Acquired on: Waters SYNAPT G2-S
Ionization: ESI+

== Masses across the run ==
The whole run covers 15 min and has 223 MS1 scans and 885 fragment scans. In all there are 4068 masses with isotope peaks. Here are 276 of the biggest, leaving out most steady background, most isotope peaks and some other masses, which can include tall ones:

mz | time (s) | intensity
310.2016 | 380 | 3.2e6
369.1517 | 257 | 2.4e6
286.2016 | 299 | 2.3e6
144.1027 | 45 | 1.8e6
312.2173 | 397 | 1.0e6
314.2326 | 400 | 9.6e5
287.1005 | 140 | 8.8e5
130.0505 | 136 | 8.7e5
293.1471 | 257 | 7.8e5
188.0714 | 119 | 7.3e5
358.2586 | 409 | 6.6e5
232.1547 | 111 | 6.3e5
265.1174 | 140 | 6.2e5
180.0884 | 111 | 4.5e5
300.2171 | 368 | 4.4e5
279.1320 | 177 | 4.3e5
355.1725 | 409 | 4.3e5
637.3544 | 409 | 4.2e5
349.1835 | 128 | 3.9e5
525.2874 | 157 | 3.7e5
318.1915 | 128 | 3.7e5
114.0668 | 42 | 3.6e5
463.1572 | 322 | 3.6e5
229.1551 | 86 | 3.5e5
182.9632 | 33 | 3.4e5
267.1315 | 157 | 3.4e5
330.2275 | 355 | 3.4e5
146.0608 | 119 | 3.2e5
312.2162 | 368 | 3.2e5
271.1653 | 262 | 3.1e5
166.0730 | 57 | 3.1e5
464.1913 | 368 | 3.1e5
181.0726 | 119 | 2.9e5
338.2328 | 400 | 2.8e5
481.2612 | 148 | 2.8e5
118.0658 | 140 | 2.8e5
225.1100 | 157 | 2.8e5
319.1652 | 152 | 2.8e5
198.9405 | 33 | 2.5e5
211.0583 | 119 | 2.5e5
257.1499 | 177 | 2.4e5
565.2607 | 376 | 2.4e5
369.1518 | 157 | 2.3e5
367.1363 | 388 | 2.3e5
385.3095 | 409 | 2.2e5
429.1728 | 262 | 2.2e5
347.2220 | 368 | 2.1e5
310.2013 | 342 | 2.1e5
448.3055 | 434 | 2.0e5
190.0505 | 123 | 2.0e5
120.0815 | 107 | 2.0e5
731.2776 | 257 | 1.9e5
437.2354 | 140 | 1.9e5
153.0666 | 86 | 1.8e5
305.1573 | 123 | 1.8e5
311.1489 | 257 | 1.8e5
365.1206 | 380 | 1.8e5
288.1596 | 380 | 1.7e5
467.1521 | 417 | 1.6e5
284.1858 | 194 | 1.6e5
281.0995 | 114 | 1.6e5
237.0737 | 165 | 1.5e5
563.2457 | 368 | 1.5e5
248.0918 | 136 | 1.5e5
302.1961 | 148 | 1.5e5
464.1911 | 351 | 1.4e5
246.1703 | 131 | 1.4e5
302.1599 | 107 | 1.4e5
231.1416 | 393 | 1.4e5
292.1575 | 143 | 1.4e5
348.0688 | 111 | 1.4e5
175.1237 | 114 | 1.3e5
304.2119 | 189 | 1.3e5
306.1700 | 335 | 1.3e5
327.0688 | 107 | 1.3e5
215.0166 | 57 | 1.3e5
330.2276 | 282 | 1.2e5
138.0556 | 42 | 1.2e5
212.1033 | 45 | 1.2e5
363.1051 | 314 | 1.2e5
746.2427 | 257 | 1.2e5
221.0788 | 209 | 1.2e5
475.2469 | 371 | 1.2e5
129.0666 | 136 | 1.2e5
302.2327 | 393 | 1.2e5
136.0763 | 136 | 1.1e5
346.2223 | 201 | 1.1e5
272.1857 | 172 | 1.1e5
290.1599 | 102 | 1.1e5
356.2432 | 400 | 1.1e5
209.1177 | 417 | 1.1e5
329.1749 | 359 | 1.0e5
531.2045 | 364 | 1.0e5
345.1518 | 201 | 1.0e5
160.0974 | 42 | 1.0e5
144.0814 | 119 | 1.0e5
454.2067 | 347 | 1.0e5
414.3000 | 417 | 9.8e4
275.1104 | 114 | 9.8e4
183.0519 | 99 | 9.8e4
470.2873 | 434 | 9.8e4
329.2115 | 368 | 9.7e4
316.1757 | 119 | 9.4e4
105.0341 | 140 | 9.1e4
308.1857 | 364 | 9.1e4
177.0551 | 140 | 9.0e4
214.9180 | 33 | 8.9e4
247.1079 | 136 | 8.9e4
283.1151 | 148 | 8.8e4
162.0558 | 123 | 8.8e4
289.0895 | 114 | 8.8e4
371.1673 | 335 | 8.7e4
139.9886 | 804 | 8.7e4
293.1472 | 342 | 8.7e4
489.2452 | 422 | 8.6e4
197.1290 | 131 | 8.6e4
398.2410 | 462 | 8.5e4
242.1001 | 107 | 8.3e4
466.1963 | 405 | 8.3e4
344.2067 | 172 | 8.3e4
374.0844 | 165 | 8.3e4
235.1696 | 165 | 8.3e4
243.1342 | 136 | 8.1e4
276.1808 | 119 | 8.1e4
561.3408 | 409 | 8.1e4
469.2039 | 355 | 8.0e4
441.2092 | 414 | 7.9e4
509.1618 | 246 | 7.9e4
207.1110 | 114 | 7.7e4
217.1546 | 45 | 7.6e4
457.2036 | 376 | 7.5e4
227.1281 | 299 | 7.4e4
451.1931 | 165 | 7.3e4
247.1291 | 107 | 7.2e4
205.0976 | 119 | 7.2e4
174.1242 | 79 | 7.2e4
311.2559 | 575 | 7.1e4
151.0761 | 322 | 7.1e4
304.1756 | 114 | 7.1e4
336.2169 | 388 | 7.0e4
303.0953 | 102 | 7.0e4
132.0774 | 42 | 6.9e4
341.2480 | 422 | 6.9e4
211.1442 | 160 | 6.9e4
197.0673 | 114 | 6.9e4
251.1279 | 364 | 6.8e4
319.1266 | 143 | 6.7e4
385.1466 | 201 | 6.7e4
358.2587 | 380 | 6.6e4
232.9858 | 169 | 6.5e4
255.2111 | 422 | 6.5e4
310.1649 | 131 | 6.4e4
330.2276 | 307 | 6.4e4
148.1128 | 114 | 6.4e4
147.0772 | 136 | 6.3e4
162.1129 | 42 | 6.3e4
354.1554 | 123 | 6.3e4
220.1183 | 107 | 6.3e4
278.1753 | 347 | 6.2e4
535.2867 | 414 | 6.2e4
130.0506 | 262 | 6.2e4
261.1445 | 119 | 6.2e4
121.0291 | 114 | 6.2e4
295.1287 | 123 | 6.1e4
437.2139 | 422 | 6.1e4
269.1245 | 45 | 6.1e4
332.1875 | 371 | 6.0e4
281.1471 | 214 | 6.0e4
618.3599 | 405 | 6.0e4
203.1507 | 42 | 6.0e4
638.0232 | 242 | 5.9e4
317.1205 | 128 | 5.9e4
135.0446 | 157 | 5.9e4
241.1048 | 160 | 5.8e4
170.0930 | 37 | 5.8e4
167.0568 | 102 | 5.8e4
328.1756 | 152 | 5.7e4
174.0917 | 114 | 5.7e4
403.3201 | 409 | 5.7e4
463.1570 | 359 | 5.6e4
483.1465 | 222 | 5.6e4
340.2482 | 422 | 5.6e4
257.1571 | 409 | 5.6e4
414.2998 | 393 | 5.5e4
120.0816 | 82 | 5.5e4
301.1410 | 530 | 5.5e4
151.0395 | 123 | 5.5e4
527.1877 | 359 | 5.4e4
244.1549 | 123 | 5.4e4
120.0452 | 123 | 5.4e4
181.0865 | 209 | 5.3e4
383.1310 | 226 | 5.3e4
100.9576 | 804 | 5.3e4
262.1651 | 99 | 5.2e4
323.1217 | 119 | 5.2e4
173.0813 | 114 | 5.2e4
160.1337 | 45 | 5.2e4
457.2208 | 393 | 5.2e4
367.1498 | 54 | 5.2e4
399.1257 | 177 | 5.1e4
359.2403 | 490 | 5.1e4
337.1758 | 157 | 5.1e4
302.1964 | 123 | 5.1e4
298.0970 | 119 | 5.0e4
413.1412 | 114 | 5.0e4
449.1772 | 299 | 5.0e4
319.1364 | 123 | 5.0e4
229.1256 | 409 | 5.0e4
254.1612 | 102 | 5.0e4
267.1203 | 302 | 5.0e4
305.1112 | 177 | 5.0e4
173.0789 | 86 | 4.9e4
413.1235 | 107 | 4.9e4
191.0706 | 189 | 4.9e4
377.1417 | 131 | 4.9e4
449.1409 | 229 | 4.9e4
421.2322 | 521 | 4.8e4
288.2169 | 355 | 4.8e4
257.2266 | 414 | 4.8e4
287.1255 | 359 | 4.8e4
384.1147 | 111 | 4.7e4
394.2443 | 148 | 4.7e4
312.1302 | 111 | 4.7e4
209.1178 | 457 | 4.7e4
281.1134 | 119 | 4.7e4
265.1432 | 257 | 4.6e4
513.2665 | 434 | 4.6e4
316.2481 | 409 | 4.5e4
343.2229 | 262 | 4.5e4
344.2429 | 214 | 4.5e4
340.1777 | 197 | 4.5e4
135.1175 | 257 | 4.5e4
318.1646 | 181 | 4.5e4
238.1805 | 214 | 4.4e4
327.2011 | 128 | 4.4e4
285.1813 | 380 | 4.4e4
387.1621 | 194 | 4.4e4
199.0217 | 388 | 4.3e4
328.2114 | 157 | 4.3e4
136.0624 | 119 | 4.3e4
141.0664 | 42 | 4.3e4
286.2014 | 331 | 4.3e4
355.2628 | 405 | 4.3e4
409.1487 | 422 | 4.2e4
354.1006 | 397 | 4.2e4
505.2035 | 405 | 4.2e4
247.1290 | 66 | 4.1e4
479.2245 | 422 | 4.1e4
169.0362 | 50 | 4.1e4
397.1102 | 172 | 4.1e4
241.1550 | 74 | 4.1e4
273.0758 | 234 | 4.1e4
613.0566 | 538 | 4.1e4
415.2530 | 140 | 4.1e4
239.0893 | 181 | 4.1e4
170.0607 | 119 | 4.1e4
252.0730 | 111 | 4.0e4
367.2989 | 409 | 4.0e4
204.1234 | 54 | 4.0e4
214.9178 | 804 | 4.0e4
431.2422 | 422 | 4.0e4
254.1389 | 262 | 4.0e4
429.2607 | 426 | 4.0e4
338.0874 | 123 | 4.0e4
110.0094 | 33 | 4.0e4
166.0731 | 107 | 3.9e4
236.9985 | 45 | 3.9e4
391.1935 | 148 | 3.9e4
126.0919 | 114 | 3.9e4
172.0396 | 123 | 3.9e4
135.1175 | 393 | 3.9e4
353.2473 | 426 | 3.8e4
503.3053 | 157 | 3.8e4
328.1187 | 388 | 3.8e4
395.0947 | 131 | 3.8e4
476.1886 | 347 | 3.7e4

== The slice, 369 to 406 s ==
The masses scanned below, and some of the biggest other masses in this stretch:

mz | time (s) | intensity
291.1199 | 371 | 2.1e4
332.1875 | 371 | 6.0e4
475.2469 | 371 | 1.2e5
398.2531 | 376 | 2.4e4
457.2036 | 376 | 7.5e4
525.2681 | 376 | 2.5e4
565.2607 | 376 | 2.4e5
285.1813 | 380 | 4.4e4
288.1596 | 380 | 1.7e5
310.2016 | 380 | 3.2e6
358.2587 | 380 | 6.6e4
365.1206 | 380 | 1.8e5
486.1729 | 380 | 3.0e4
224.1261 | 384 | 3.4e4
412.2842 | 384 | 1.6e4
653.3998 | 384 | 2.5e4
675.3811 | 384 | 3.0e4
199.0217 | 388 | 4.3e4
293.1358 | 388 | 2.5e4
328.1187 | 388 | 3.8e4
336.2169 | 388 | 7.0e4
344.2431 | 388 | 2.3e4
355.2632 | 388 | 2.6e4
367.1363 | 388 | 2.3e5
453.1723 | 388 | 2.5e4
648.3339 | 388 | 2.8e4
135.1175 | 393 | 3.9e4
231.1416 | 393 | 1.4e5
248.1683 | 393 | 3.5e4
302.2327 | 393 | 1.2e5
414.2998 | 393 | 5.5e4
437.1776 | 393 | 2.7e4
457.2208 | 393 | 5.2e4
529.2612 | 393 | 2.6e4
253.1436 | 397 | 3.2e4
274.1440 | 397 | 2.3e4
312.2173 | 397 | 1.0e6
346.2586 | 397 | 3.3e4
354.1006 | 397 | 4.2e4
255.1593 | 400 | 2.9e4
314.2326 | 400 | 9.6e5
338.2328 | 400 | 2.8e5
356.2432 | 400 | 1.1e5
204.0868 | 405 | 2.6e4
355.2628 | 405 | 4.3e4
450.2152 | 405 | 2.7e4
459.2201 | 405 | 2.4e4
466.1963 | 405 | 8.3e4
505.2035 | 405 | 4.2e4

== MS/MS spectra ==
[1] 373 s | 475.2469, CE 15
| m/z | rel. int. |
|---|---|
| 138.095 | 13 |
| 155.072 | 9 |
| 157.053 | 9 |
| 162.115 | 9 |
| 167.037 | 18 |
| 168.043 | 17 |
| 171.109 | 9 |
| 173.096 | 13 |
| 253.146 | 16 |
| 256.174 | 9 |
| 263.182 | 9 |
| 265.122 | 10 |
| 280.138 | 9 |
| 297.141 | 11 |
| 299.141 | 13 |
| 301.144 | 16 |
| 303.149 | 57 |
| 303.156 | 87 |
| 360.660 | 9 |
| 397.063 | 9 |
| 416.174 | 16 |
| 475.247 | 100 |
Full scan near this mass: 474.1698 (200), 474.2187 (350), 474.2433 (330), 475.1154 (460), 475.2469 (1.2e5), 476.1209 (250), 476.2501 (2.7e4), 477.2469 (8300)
Ion C22H39N2O7S+, likely [M+H]+ of C22H38N2O7S; structure open. A better scan would help confirm this.
Fragment ions: 167.037: C5H11O4S+ | 173.096: C12H13O+ | 253.146: C11H25O4S+ | 256.174: C14H26NOS+ | 263.182: C17H27S+ | 265.122: C10H21N2O4S+ | 301.144: C10H25N2O6S+ loss of C12H14O | 303.156: C13H23N2O6+ loss of C9H16OS | 416.174: C19H30NO7S+ loss of C3H9N | 475.247: C22H39N2O7S+ (precursor)
Ranked candidates for C22H38N2O7S [M+H]+: CCCCCC=CC(CC(=O)OC(CC(=O)[O-])C[N+](C)(C)C)SCC(NC(C)=O)C(=O)O (in silico) (0.12) | other (0.88)

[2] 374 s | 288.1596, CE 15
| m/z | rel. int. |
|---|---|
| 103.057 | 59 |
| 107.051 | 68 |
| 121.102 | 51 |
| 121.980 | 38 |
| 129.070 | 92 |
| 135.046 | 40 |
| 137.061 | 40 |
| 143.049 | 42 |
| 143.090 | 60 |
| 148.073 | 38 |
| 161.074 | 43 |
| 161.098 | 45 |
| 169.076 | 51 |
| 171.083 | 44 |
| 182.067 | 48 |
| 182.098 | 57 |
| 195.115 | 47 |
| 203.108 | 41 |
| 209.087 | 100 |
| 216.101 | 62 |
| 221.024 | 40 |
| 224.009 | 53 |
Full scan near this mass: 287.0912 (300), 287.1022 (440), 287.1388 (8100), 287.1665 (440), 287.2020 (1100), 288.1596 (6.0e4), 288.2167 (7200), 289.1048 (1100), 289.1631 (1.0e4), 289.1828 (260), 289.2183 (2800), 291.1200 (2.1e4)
Best ion formula, uncertain: C17H22NO3+. A better scan would help confirm this. Much of the strong signal is not assigned to this ion.

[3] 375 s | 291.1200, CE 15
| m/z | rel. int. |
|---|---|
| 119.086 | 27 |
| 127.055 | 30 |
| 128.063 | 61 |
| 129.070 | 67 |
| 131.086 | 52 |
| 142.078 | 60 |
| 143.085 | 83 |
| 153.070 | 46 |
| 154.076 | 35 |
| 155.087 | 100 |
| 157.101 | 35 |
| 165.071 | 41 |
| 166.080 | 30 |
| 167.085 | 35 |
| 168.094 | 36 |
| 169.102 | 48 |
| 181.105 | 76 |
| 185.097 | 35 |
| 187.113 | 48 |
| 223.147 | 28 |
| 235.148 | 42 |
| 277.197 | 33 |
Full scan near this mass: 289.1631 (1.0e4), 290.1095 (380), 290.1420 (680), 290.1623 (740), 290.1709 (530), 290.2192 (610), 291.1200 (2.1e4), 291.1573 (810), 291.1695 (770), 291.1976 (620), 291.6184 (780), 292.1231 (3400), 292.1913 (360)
Best ion formula, uncertain: C14H20NaO5+.
Fragment ions: 119.086: C9H11+ loss of C5H9NaO5 | 127.055: C10H7+ | 129.070: C10H9+ | 131.086: C10H11+ loss of C4H9NaO5 | 143.085: C11H11+ | 153.070: C12H9+ | 155.087: C12H11+ | 157.101: C12H13+ | 165.071: C13H9+ | 167.085: C13H11+ | 169.102: C13H13+ | 185.097: C13H13O+ | 187.113: C13H15O+

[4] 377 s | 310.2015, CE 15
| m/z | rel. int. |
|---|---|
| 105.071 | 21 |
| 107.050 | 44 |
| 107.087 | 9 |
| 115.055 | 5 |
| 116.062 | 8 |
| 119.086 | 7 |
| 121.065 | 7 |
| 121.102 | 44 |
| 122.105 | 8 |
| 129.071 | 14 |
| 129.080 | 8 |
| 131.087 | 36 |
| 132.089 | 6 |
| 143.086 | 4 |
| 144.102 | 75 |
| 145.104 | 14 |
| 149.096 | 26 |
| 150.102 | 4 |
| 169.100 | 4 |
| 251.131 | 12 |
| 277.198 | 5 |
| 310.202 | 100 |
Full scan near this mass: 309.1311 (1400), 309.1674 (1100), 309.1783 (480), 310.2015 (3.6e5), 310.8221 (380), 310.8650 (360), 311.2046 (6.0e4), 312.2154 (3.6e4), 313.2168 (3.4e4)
Tentatively the lipid CAR 10:3 (C17H27NO4, [M+H]+).
Fragment ions: 105.071: C8H9+ | 107.050: C7H7O+ | 115.055: C9H7+ | 119.086: C9H11+ loss of C8H17NO4 | 121.065: C8H9O+ loss of C9H19NO3 | 121.102: C9H13+ loss of C8H15NO4 | 129.071: C10H9+ | 131.087: C10H11+ loss of C7H17NO4 | 143.086: C11H11+ | 144.102: C7H14NO2+ loss of C10H14O2 | 149.096: C10H13O+ loss of C7H15NO3 | 169.100: C13H13+ | 310.202: C17H28NO4+ (precursor)

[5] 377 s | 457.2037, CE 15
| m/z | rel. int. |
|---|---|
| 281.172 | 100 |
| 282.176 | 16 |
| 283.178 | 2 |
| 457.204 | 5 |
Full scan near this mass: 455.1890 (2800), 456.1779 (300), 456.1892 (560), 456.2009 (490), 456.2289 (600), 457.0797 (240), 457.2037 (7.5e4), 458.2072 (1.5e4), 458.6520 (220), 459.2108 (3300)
Reads as metal adduct ion.

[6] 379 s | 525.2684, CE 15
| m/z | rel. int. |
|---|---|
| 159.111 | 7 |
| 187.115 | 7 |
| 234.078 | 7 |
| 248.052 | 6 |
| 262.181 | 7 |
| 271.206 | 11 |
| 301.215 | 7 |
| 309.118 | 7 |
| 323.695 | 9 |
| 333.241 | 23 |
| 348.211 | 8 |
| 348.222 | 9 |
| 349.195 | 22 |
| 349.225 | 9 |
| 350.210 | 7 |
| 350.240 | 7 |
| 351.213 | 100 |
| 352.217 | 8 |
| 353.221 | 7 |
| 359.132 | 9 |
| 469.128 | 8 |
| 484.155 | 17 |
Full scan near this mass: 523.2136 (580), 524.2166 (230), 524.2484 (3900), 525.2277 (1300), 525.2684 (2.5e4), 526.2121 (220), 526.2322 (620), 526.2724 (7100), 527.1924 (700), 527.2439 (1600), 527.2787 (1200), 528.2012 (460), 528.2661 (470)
Best ion formula, uncertain: C27H41O10+.

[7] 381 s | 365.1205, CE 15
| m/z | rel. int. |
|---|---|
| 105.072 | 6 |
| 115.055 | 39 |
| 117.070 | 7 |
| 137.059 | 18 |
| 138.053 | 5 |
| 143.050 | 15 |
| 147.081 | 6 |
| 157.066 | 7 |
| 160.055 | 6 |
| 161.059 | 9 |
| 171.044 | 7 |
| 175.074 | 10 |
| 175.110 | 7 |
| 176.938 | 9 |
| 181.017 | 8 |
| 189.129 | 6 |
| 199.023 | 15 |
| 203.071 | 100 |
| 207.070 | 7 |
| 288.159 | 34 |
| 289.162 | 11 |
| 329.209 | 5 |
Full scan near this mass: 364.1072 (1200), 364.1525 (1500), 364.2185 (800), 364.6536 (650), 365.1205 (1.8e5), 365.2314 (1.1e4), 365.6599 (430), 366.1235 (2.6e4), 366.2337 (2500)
Fragments with one fitting formula: 117.070 C9H9+, 115.055 C9H7+. Formula: undetermined. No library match.

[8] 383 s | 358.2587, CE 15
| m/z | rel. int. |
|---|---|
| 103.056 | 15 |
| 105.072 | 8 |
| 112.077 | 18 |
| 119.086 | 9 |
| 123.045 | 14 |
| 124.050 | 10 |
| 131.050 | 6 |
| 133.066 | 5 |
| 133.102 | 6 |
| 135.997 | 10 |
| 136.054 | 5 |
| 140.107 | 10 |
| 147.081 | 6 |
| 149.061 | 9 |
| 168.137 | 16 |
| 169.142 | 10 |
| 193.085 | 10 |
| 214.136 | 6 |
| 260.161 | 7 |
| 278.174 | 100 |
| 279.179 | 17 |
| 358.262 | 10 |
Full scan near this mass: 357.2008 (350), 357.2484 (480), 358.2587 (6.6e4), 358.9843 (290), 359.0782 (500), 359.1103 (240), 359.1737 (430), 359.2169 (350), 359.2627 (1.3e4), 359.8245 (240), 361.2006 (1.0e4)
Formula candidates: C19H36NO5+, score 0.57. If right, neutral C19H35NO5, [M+H]+. Under C19H36NO5+: fragment formulas: 278.174 C16H24NO3+, 193.085 C11H13O3+, 168.137 C10H18NO+, 149.061 C9H9O2+, 147.081 C10H11O+, 140.107 C8H14NO+, 133.102 C10H13+, 133.066 C9H9O+, 131.050 C9H7O+, 123.045 C7H7O2+, 119.086 C9H11+, 112.077 C6H10NO+. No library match.

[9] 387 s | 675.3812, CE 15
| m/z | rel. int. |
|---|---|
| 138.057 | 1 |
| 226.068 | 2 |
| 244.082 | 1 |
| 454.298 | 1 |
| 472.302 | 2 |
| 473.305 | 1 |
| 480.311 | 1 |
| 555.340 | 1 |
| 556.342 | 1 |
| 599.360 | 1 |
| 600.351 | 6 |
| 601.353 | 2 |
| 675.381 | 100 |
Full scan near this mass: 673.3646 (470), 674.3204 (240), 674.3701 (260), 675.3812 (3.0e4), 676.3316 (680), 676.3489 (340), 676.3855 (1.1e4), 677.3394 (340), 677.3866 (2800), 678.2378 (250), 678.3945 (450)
Best ion formula, uncertain: C34H56N2NaO10+.
Fragment ions: 226.068: C8H13NNaO5+ | 244.082: C10H14NO6+ | 472.302: C26H43NNaO5+ | 599.360: C33H52NaO8+ loss of CH4N2O2 | 600.351: C32H51NNaO8+ loss of C2H5NO2 | 675.381: C34H56N2NaO10+ (precursor)

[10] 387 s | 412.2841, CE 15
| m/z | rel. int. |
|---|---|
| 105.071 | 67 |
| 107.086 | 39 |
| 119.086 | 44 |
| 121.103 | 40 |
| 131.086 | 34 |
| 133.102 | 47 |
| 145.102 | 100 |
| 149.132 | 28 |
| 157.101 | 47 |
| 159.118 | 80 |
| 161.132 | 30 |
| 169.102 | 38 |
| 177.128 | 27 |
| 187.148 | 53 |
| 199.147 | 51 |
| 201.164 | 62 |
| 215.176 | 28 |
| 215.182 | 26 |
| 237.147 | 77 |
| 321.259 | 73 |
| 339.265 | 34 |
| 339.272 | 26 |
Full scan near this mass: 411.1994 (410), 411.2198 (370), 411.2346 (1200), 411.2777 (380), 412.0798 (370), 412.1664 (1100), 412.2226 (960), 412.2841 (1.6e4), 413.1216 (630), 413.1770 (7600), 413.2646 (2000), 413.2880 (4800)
Best ion formula, uncertain: C26H38NO3+.
Fragment ions: 105.071: C8H9+ | 107.086: C8H11+ | 119.086: C9H11+ | 121.103: C9H13+ | 131.086: C10H11+ | 133.102: C10H13+ | 145.102: C11H13+ | 149.132: C11H17+ | 157.101: C12H13+ | 159.118: C12H15+ | 161.132: C12H17+ | 169.102: C13H13+ | 177.128: C12H17O+ | 187.148: C14H19+ | 199.147: C15H19+ | 201.164: C15H21+ | 321.259: C24H33+ loss of C2H5NO3

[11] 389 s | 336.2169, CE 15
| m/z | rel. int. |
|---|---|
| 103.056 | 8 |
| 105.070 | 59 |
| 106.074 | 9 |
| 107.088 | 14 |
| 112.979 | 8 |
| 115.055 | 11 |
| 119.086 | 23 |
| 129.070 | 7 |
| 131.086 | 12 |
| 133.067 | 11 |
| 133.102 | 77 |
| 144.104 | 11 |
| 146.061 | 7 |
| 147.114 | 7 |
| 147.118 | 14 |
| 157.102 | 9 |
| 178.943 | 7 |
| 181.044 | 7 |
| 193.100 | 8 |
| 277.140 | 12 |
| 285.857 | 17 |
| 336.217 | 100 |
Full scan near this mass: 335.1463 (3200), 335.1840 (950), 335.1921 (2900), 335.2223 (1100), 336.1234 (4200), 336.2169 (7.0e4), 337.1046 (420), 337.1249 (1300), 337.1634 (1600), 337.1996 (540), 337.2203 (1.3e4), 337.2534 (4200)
Best ion formula, uncertain: C19H30NO4+.
Fragment ions: 105.070: C8H9+ | 115.055: C9H7+ | 119.086: C9H11+ | 129.070: C10H9+ | 131.086: C10H11+ | 133.102: C10H13+ | 146.061: C9H8NO+ loss of C10H22O3 | 147.118: C11H15+ loss of C8H15NO4 | 157.102: C12H13+ loss of C7H17NO4 | 336.217: C19H30NO4+ (precursor)

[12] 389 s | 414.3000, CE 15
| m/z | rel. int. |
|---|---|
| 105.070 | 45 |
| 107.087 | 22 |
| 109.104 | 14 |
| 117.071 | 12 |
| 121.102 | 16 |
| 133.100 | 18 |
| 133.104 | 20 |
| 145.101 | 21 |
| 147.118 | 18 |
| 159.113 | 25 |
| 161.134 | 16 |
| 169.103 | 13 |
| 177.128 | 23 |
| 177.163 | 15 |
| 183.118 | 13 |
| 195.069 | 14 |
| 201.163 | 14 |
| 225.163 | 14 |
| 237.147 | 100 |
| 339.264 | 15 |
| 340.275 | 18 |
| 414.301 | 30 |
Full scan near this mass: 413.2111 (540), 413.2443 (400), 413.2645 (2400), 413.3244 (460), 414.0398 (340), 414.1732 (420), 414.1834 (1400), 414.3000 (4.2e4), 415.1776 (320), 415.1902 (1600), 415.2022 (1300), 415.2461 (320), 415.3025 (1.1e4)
Best ion formula, uncertain: C26H40NO3+.
Fragment ions: 105.070: C8H9+ | 107.087: C8H11+ | 117.071: C9H9+ | 121.102: C9H13+ | 145.101: C11H13+ | 147.118: C11H15+ | 161.134: C12H17+ | 177.128: C12H17O+ | 177.163: C13H21+ | 183.118: C14H15+ | 201.163: C15H21+ | 225.163: C17H21+ loss of C9H19NO3 | 237.147: C14H21O3+ loss of C12H19N | 414.301: C26H40NO3+ (precursor)

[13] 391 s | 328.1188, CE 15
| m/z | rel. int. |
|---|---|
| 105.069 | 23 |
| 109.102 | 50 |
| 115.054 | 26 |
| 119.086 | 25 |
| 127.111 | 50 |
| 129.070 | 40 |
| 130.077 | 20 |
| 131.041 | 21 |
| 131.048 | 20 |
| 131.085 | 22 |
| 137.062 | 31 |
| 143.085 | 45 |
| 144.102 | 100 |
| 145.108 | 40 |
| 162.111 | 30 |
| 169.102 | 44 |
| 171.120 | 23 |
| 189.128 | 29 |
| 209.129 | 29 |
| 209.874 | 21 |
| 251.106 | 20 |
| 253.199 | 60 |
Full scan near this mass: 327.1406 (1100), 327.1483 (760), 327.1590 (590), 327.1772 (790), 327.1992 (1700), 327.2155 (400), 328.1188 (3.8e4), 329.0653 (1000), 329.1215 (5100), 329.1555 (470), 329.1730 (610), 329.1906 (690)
Fragments with one fitting formula: 169.102 C13H13+, 129.070 C10H9+, 119.086 C9H11+, 109.102 C8H13+. Formula: undetermined. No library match.

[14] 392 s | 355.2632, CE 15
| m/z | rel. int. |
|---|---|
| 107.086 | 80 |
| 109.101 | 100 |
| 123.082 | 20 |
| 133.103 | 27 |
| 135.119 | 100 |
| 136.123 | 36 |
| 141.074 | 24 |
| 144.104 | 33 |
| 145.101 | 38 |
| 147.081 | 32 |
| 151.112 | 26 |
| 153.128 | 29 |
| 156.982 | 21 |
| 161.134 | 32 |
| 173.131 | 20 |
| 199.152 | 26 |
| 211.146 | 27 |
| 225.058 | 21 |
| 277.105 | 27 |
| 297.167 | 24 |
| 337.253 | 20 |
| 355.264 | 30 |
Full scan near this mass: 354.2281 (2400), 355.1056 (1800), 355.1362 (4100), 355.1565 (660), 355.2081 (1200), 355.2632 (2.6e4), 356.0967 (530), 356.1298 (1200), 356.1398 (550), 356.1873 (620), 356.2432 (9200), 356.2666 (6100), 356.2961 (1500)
Best ion formula, uncertain: C24H35O2+. Much of the strong signal is not assigned to this ion.

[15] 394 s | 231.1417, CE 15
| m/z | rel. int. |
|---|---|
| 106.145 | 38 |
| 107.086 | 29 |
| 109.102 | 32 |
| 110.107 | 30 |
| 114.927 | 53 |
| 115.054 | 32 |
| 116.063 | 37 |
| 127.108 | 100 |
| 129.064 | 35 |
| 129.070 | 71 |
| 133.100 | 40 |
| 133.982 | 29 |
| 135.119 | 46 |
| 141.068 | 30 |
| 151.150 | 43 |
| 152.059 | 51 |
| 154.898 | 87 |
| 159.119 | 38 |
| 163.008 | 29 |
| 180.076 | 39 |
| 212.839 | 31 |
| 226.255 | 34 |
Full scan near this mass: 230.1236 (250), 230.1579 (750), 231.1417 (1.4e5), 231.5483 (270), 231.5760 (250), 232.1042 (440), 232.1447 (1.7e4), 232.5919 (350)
Fragments with one fitting formula: 109.102 C8H13+. Formula: undetermined. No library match.

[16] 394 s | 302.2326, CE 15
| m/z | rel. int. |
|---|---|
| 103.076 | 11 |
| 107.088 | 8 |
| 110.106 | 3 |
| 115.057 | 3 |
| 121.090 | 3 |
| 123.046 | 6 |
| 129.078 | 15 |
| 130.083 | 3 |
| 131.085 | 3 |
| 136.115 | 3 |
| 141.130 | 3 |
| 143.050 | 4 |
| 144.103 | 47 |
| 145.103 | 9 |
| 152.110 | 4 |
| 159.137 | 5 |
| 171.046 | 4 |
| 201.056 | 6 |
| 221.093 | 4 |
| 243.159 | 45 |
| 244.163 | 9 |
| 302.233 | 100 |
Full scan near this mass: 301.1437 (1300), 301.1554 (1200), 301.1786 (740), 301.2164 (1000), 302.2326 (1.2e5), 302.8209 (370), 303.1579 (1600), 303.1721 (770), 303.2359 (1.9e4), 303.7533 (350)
Tentatively the lipid CAR 9:0 (C16H31NO4, [M+H]+).
Fragment ions: 103.076: C5H11O2+ loss of C11H21NO2 | 144.103: C7H14NO2+ loss of C9H18O2 | 145.103: C11H13+ | 159.137: C9H19O2+ loss of C7H13NO2 | 243.159: C13H23O4+ loss of C3H9N | 302.233: C16H32NO4+ (precursor)

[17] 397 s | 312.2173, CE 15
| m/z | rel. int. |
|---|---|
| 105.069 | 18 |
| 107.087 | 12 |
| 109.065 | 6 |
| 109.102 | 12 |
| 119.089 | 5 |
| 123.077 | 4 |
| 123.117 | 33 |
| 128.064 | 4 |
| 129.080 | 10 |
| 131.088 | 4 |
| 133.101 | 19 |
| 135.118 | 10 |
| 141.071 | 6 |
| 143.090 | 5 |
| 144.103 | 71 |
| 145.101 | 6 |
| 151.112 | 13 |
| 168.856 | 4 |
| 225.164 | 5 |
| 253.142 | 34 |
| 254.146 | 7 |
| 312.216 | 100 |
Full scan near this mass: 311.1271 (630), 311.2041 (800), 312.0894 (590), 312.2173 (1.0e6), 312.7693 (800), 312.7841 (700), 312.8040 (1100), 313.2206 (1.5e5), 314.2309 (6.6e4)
Ion C17H30NO4+, likely [M+H]+ of C17H29NO4; structure open. Class: Fatty Acyls.
Fragment ions: 105.069: C8H9+ | 109.065: C7H9O+ | 109.102: C8H13+ | 123.117: C9H15+ loss of C8H15NO4 | 133.101: C10H13+ loss of C7H17NO4 | 135.118: C10H15+ loss of C7H15NO4 | 141.071: C11H9+ | 144.103: C7H14NO2+ loss of C10H16O2 | 145.101: C11H13+ | 151.112: C10H15O+ loss of C7H15NO3 | 253.142: C14H21O4+ loss of C3H9N | 312.216: C17H30NO4+ (precursor)

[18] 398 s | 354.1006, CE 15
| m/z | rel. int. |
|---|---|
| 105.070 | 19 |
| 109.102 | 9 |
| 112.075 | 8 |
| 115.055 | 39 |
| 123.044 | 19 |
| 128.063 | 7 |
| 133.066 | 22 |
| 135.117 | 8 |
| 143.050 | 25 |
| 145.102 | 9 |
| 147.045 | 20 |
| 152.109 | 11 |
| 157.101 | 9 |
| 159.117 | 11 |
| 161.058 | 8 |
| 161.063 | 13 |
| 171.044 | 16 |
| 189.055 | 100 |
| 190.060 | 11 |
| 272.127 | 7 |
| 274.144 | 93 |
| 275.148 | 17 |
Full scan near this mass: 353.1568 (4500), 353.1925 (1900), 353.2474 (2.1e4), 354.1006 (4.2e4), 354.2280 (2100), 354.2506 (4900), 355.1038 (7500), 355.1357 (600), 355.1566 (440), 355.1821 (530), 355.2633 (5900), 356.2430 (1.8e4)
Ion C16H20NO6S+, likely [M+H]+ of C16H19NO6S; structure open.
Fragment ions: 105.070: C8H9+ | 109.102: C8H13+ | 112.075: C6H10NO+ | 115.055: C9H7+ | 123.044: C7H7O2+ | 133.066: C9H9O+ | 135.117: C10H15+ | 143.050: C10H7O+ | 145.102: C11H13+ | 147.045: C9H7O2+ | 157.101: C12H13+ loss of C4H7NO6S | 159.117: C12H15+ loss of C4H5NO6S | 161.063: C7H13O2S+ loss of C9H7NO4 | 171.044: C11H7O2+ loss of C5H13NO4S | 189.055: C11H9O3+ loss of C5H11NO3S | 272.127: C16H18NO3+ loss of H2O3S | 274.144: C16H20NO3+ loss of SO3

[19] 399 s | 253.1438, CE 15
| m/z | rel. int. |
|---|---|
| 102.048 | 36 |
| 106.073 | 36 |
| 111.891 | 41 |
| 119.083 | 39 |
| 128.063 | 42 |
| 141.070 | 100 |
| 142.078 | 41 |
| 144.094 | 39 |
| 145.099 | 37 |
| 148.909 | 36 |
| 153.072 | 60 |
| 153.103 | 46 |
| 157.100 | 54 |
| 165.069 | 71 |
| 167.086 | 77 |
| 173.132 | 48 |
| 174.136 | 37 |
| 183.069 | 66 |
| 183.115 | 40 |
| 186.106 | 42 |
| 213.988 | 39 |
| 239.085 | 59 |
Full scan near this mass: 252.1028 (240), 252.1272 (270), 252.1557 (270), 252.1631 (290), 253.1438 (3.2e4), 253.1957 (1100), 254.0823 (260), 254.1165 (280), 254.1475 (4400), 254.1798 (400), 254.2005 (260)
Comes out with scan 17, whose fragments include this mass, so it may be a piece broken off in the ion source. Going by this scan only: Best ion formula, uncertain: C14H21O4+. Much of the strong signal is not assigned to this ion.

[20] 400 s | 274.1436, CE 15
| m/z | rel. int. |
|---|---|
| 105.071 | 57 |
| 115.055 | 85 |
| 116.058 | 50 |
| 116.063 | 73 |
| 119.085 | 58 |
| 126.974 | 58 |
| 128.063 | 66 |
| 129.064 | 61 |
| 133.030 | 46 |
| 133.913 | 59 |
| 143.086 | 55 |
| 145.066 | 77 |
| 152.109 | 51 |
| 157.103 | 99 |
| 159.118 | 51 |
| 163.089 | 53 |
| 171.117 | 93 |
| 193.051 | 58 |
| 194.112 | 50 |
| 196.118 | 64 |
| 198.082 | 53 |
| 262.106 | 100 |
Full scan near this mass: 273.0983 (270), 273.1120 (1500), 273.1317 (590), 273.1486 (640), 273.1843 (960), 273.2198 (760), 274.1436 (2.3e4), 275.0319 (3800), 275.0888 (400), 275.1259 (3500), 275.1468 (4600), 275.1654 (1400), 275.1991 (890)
Comes out with scan 18, whose fragments include this mass, so it may be a piece formed before the scan. From this scan alone: Best ion formula, uncertain: C16H20NO3+. Much of the strong signal is not assigned to this ion.

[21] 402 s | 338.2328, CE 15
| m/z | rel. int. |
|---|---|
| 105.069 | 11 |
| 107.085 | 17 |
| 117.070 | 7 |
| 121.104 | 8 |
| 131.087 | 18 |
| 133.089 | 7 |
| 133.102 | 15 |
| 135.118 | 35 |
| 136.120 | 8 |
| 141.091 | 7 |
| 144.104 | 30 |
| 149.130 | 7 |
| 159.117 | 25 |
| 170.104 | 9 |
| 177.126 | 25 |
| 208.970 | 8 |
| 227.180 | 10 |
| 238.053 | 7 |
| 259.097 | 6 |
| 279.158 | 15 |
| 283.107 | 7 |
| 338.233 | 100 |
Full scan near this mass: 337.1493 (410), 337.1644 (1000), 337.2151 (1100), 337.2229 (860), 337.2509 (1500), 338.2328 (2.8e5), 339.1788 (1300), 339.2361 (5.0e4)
Best ion formula, uncertain: C19H32NO4+.
Fragment ions: 105.069: C8H9+ | 107.085: C8H11+ | 117.070: C9H9+ | 131.087: C10H11+ | 133.102: C10H13+ | 135.118: C10H15+ | 141.091: C8H13O2+ loss of C11H19NO2 | 159.117: C12H15+ loss of C7H17NO4 | 177.126: C12H17O+ loss of C7H15NO3 | 227.180: C17H23+ | 279.158: C16H23O4+ loss of C3H9N | 338.233: C19H32NO4+ (precursor)
Ranked candidates for C19H31NO4 [M+H]+: C=CCC1CC(C)CC(C)(O)C1C(=O)N1C(=O)OCC1C(C)(C)C (0.15) | CCC(CO)NCC1C(=O)OC2CC3(C)CCCC4(CO4)C3CC21 (0.06) | other (0.79)

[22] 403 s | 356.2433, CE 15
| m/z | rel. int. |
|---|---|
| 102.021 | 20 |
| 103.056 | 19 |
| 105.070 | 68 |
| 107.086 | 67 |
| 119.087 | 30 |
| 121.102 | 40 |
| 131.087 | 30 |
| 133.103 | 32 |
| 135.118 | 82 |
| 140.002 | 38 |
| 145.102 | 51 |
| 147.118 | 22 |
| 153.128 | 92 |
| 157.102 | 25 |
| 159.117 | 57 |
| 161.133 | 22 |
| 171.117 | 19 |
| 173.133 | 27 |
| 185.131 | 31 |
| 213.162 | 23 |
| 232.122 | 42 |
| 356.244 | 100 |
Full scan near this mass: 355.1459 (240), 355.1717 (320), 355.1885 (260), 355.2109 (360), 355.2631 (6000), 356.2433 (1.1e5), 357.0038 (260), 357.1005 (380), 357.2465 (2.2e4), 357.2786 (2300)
Best ion formula, uncertain: C19H34NO5+.
Fragment ions: 105.070: C8H9+ | 107.086: C8H11+ | 119.087: C9H11+ | 121.102: C9H13+ | 131.087: C10H11+ | 133.103: C10H13+ | 135.118: C10H15+ | 145.102: C11H13+ | 147.118: C11H15+ | 153.128: C10H17O+ | 157.102: C12H13+ | 159.117: C12H15+ | 161.133: C12H17+ loss of C7H17NO5 | 171.117: C13H15+ | 173.133: C13H17+ | 185.131: C14H17+ | 356.244: C19H34NO5+ (precursor)

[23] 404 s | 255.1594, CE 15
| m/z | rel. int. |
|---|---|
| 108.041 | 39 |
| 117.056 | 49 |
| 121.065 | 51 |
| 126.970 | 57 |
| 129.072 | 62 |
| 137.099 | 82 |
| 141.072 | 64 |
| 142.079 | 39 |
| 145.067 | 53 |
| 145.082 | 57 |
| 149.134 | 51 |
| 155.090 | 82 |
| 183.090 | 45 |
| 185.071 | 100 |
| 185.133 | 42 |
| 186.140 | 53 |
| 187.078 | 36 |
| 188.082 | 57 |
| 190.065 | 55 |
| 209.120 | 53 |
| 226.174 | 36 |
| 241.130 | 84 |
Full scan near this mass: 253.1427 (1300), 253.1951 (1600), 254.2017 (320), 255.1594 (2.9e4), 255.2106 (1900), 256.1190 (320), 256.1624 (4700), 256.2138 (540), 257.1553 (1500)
Ion formula C14H23O4+; adduct and structure open. Possibly formed in the source. Much of the strong signal is not assigned to this ion.

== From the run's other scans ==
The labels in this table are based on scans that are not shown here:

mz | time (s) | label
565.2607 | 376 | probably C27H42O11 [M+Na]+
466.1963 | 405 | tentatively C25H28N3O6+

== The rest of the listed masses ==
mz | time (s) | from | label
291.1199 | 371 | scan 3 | tentatively C14H20NaO5+
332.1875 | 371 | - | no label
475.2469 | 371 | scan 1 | probably C22H38N2O7S [M+H]+
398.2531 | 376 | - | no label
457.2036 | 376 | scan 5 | probably a metal adduct ion
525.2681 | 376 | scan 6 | tentatively C27H41O10+
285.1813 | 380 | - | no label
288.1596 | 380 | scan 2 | tentatively C17H22NO3+ (the spectrum may be mixed)
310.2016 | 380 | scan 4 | tentatively CAR 10:3, C17H27NO4 [M+H]+
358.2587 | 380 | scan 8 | no label
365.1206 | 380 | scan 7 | no label
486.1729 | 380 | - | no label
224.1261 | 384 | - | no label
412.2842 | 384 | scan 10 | tentatively C26H38NO3+
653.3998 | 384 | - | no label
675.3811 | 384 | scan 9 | tentatively C34H56N2NaO10+
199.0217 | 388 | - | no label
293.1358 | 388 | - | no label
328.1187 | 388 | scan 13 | no label
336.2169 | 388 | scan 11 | tentatively C19H30NO4+
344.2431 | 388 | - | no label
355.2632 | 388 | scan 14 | tentatively C24H35O2+ (the spectrum may be mixed)
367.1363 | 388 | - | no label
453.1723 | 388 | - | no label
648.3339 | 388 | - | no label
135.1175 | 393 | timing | probably an in-source fragment of the molecule that gives 312.2173 (C17H29NO4)
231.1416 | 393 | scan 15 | no label
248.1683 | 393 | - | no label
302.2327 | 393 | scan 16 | tentatively CAR 9:0, C16H31NO4 [M+H]+
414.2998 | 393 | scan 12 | tentatively C26H40NO3+
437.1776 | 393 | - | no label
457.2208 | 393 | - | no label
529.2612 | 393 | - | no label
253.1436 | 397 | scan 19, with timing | C14H21O4+, probably an in-source fragment of the molecule that gives 312.2173 (C17H29NO4)
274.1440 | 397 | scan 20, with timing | C16H20NO3+, probably an in-source fragment of the molecule that gives 354.1006 (C16H19NO6S)
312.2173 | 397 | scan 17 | probably C17H29NO4 [M+H]+
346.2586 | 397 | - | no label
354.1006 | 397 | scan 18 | probably C16H19NO6S [M+H]+
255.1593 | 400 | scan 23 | probably C14H23O4+ (the spectrum may be mixed)
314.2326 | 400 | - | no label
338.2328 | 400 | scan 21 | tentatively C19H32NO4+
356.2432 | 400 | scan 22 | tentatively C19H34NO5+
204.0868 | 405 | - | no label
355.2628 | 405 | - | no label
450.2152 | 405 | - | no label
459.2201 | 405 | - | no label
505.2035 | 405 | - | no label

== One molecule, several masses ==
- At 397 s, 3 masses probably come from one molecule, C17H29NO4: 312.2173 [M+H]+, 135.1175 fragment and 253.1436 fragment.
- At 397 s, 2 masses probably come from one molecule, C16H19NO6S: 354.1006 [M+H]+ and 274.1440 fragment.